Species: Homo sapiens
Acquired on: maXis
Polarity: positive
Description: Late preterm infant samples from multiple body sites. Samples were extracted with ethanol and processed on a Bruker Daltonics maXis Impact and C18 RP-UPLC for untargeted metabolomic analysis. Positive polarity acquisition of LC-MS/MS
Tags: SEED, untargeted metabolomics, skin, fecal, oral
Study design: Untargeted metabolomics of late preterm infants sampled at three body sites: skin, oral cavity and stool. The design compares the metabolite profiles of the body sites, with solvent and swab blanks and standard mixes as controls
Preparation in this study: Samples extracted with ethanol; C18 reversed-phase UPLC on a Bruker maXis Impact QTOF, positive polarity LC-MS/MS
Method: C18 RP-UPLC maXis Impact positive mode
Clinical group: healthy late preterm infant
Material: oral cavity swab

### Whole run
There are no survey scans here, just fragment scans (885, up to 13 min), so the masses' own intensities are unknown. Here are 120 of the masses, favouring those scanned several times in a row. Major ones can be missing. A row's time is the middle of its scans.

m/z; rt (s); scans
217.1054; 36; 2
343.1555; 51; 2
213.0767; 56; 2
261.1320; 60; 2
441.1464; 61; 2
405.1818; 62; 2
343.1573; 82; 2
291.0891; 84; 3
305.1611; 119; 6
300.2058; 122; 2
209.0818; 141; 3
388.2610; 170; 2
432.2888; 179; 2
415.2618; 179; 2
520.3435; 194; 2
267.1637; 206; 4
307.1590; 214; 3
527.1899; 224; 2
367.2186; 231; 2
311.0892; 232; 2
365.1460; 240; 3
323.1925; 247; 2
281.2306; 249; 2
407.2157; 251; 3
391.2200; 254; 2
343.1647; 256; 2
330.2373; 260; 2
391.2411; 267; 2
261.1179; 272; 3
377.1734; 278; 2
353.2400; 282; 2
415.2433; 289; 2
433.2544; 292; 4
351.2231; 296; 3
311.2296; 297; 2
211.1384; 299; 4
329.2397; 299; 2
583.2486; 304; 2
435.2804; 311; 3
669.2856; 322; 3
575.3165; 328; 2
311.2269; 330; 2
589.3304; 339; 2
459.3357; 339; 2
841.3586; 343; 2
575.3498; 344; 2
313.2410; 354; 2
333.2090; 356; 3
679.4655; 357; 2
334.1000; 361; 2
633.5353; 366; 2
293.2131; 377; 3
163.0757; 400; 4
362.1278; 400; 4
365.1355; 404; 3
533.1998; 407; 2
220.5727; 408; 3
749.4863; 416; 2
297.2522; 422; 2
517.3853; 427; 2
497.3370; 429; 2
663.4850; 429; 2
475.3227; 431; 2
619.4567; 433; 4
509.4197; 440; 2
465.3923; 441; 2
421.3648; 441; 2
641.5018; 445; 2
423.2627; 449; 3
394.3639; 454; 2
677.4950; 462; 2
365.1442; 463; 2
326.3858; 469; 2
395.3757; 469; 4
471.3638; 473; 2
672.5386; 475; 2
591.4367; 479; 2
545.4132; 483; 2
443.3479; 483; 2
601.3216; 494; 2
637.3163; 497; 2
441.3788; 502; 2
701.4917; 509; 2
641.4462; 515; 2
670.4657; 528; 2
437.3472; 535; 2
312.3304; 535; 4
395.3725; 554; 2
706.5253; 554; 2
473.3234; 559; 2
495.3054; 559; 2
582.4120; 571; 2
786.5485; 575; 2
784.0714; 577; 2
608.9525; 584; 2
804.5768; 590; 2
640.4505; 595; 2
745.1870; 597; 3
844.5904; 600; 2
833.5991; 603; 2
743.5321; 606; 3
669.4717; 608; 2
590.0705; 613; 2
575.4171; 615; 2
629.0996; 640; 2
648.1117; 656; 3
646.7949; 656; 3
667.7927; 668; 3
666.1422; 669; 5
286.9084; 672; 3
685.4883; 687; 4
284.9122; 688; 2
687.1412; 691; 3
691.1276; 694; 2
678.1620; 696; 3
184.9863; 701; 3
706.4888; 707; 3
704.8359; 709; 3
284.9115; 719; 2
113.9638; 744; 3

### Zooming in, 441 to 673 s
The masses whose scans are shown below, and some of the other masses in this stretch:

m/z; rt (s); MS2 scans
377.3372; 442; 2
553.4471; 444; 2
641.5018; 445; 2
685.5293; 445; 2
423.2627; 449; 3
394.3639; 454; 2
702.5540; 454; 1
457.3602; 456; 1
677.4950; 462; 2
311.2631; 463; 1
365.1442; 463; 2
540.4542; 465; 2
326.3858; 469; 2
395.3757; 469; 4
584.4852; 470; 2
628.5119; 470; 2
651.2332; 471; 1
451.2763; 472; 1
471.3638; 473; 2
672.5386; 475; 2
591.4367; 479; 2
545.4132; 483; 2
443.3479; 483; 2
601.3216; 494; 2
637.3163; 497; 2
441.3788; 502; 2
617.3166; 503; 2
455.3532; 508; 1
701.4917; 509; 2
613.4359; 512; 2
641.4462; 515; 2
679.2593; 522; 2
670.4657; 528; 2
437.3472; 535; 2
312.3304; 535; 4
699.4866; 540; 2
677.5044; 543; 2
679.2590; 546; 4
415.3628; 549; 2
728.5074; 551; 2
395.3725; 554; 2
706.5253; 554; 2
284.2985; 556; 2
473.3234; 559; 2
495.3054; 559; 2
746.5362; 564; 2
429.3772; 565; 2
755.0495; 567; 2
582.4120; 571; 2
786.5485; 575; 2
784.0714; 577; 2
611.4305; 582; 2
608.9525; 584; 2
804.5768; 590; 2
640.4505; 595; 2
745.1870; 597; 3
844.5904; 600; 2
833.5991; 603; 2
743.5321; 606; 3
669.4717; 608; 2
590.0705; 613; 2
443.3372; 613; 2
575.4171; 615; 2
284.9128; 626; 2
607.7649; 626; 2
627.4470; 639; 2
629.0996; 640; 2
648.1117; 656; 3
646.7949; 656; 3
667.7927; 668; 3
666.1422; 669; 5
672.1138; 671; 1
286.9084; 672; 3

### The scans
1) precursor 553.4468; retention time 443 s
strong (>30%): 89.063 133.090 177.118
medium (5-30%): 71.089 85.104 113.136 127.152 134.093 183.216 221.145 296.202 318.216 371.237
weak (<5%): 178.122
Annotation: Tentative composition C28H61N2O8+. Another ion of the same compound would help confirm this. Some main peaks are unassigned, so the spectrum may be mixed.

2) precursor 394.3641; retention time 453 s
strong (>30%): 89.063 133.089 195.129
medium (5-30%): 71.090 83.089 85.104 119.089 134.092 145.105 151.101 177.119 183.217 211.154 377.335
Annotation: Neutral losses: NH3 to 377.335.

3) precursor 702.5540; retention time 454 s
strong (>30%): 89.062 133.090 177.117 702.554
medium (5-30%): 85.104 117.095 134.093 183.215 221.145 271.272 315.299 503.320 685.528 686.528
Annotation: Neutral losses: NH3 to 685.528. Fragments with one fitting formula: 89.062 C4H9O2+. Commonly read as 89.062 (polyethylene glycol unit), though other structures fit.

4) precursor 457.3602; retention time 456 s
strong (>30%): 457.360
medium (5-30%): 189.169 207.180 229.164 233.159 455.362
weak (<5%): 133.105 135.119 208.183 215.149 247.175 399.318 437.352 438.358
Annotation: Neutral losses: HF to 437.352. Fragments with one fitting formula: 135.119 C10H15+.

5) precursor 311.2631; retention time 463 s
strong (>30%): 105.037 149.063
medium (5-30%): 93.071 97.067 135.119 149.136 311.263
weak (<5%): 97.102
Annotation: Fragments with one fitting formula: 135.119 C10H15+, 93.071 C7H9+.

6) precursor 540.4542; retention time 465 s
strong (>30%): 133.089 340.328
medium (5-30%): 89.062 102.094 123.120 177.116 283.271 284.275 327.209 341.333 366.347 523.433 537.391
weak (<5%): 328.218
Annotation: Tentative composition C28H62NO8+. A better scan would help confirm this.

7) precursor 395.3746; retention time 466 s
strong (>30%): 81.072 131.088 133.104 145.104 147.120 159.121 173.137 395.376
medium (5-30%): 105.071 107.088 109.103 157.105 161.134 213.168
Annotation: Fragments with one fitting formula: 81.072 C6H9+.

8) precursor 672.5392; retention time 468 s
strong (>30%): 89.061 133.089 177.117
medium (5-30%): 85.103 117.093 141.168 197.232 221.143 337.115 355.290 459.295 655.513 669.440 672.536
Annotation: Neutral losses: NH3 to 655.513. Fragments with one fitting formula: 89.061 C4H9O2+. Commonly read as 89.061 (polyethylene glycol unit), though other structures fit.

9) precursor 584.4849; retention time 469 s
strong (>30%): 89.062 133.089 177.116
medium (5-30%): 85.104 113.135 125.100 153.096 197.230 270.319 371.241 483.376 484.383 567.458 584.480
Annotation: Neutral losses: NH3 to 567.458.

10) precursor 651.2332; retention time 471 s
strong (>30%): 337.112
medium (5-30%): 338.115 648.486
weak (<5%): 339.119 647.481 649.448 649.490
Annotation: Candidate ion formulas, none certain: C31H39O15+, score 0.12.

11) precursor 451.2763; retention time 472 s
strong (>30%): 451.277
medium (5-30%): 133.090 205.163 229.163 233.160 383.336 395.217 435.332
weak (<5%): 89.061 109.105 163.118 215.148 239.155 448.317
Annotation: Neutral losses: C4H8 to 395.217. Fragments with one fitting formula: 89.061 C4H9O2+. Commonly read as 89.061 (polyethylene glycol unit), though other structures fit.

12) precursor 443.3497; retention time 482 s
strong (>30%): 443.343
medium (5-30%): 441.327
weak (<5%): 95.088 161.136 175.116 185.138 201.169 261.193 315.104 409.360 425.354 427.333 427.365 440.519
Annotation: Neutral losses: H2S to 409.360.

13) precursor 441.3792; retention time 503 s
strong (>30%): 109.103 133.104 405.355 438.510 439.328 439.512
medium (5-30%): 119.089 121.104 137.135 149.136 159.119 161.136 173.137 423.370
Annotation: Neutral losses: H2O to 423.370, 2 H2O to 405.355. Fragments with one fitting formula: 109.103 C8H13+.

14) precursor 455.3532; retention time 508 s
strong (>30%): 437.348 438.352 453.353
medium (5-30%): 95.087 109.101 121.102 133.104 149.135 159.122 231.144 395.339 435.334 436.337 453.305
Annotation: Fragments with one fitting formula: 121.102 C9H13+, 95.087 C7H11+.

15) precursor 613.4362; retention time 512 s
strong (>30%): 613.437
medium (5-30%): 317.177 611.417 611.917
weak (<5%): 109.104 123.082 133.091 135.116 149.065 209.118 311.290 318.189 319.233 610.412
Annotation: Tentative composition C32H62NaO9+. Another ion of the same compound would help confirm this.

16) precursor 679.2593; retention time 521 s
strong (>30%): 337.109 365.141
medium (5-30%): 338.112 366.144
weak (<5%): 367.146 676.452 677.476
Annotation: Candidate ion formulas, none certain: C33H43O15+, score 0.37.

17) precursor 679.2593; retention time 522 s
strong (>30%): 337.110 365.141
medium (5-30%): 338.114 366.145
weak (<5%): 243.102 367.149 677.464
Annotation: Candidate ion formulas, none certain: C33H43O15+, score 0.36.

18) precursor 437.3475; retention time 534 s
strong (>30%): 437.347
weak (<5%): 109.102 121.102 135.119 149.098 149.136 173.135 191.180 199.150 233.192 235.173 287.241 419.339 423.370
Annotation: The ion is C30H45O2+. A better scan would help confirm this.
Peak assignments: 437.347: precursor; 233.192: C16H25O+; 199.150: C15H19+; 191.180: C14H23+; 173.135: C13H17+; 149.098: C10H13O+; 135.119: C10H15+; 121.102: C9H13+; 109.102: C8H13+

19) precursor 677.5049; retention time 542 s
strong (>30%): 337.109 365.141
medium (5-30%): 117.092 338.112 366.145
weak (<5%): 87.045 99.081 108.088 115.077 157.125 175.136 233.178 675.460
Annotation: Tentative composition C37H70N2NaO7+. A better scan would help confirm this.

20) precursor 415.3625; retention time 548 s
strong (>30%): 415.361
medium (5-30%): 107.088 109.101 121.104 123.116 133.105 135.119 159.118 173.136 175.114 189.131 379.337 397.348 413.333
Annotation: The ion is C28H47O2+. Class: Steroids and steroid derivatives. A better scan would help confirm this.
Peak assignments: 415.361: precursor; 397.348: C28H45O+ (loss of H2O); 379.337: C28H43+ (loss of 2 H2O); 175.114: C12H15O+; 159.118: C12H15+; 135.119: C10H15+; 123.116: C9H15+; 109.101: C8H13+
Ranked candidates for C28H46O2 [M+H]+: CC(CCCC(C)(C)C)C1CCC2C3C(=O)C=C4CC(O)CCC4(C)C3CCC12C 15%; 24-methylenecholest-4-ene-3beta,6beta-diol, C=C(CCC(C)C1CCC2C3CC(O)C4=CC(O)CCC4(C)C3CCC12C)C(C)C 10%; 7-Ketocampesterol, CC(C)C(C)CCC(C)C1CCC2C3C(=O)C=C4CC(O)CCC4(C)C3CCC12C 6%; C=C(CCC(C)C1CCC2C3C(O)C(O)C4=CCCCC4(C)C3CCC12C)C(C)C 5%; CC(C)C(C)CCC(C)C1CCC2C3CC(=O)C4CCC(=O)CC4(C)C3CCC12C 4%; something else 60%

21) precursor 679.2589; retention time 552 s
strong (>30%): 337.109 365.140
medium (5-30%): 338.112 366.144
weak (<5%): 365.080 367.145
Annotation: Candidate ion formulas, none certain: C33H43O15+, score 0.40; C31H44NaO15+, score 0.09.

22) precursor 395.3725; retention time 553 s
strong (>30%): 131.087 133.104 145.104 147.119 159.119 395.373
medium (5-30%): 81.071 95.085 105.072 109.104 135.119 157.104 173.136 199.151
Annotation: Tentative composition C29H47+. A better scan would help confirm this.

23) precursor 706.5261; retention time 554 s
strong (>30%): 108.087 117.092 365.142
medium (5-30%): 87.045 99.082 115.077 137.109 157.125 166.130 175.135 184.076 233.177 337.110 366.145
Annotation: Fragments with one fitting formula: 137.109 C8H13N2+, 115.077 C6H11O2+, 87.045 C4H7O2+.

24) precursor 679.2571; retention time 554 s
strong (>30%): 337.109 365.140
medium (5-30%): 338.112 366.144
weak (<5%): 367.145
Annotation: Candidate ion formulas, none certain: C33H43O15+, score 0.27.

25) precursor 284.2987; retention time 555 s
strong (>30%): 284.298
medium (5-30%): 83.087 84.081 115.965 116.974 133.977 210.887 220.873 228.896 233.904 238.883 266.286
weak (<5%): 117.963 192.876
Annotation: Likely inorganic or metal-containing ion.

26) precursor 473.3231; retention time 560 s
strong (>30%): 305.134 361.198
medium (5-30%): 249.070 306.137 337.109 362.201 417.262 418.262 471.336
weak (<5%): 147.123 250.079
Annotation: Likely formula C29H45O3P ([M+H]+, ion C29H46O3P+). Class: Benzene and substituted derivatives. A better scan would help confirm this.
Peak assignments: 361.198: C21H30O3P+; 305.134: C17H22O3P+
Ranked candidates for C29H45O3P [M+H]+: CC(C)(C)c1ccc(OP(C)(=O)Oc2ccc(C(C)(C)C)cc2C(C)(C)C)c(C(C)(C)C)c1 22%; bis(2,4-ditert-butylphenyl) methyl phosphite, COP(Oc1ccc(C(C)(C)C)cc1C(C)(C)C)Oc1ccc(C(C)(C)C)cc1C(C)(C)C 12%; Cc1cc(C(C)(C)C)c(OP(O)Oc2ccc(C(C)(C)C)cc2C(C)(C)C)c(C(C)(C)C)c1 10%; something else 56%

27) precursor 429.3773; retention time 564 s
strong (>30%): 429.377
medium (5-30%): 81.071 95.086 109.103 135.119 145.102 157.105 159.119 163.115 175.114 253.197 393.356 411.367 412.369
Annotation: Tentatively CCC(CCC(C)C1CCC2C3C(=O)C=C4CC(O)CCC4(C)C3CCC12C)C(C)C or a related isomer (C29H48O2, [M+H]+).
Peak assignments: 429.377: precursor; 411.367: C29H47O+ (loss of H2O); 393.356: C29H45+ (loss of 2 H2O); 159.119: C12H15+; 145.102: C11H13+; 135.119: C10H15+; 109.103: C8H13+; 95.086: C7H11+; 81.071: C6H9+
Ranked candidates for C29H48O2 [M+H]+: CCC(CCC(C)C1CCC2C3C(=O)C=C4CC(O)CCC4(C)C3CCC12C)C(C)C 24%; 6alpha-hydroxystigmast-4-en-3-one, CCC(CCC(C)C1CCC2C3CC(O)C4=CC(=O)CCC4(C)C3CCC12C)C(C)C 10%; CCC(CCC(C)C1CCC2C3C(C=O)=C4CC(O)CCC4(C)C3CCC12C)C(C)C 5%; something else 61%

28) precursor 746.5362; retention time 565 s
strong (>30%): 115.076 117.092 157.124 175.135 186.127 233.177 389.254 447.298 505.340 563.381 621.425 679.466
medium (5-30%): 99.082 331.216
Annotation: Fragments with one fitting formula: 157.124 C9H17O2+, 99.082 C6H11O+.

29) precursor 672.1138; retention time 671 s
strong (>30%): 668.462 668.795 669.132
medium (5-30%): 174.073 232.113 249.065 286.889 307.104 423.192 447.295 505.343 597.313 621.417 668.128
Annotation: Unknown.

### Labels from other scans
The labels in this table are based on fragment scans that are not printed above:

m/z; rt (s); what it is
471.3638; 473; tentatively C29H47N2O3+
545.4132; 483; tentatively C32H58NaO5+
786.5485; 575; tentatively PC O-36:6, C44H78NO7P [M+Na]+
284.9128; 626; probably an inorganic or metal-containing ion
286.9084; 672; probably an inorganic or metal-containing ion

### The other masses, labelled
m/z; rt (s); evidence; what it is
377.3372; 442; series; probably an ethoxylated polymer, in a series with steps of C2H4O
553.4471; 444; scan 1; tentatively C28H61N2O8+ (the spectrum may be mixed)
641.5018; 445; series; probably an ethoxylated polymer, in a series with steps of C2H4O
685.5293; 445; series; probably an ethoxylated polymer, in a series with steps of C2H4O
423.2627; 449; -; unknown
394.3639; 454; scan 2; unknown
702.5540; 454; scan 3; unknown
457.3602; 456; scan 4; unknown
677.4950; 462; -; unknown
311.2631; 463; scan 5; unknown
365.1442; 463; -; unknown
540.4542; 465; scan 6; tentatively C28H62NO8+
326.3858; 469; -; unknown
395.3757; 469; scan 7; unknown
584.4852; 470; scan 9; unknown
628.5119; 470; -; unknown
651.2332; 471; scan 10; unknown
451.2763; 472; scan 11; unknown
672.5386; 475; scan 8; unknown
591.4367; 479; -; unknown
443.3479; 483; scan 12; unknown
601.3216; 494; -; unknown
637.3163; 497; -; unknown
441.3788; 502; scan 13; unknown
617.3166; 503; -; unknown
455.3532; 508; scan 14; unknown
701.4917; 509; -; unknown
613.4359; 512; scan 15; tentatively C32H62NaO9+
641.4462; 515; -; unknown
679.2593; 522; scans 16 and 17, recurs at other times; unknown (perhaps background, or a peak's tail)
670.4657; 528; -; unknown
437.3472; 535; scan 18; probably C30H45O2+
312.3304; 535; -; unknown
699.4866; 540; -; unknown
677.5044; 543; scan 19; tentatively C37H70N2NaO7+
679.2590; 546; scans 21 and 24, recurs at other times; unknown (perhaps background, or a peak's tail)
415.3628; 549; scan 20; probably C28H47O2+
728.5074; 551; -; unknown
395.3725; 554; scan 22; tentatively C29H47+
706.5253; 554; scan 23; unknown
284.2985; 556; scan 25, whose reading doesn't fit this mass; unknown
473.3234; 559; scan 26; probably C29H45O3P [M+H]+
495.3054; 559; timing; probably [M+Na]+ of the molecule that gives 473.3234 (C29H45O3P)
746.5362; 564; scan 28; unknown
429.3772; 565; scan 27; tentatively CCC(CCC(C)C1CCC2C3C(=O)C=C4CC(O)CCC4(C)C3CCC12C)C(C)C or an isomer, C29H48O2 [M+H]+
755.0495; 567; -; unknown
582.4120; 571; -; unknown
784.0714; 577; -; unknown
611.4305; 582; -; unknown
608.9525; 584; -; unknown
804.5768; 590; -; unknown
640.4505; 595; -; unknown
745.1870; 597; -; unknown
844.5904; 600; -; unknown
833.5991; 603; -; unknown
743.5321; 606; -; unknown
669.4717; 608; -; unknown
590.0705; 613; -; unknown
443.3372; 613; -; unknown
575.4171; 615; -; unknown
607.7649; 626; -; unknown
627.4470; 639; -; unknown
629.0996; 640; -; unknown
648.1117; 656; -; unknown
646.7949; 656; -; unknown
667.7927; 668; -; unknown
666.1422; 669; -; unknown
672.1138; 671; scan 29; unknown

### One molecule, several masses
- At 559 s, 2 masses probably come from one molecule, C29H45O3P: 473.3234 [M+H]+ and 495.3054 [M+Na]+.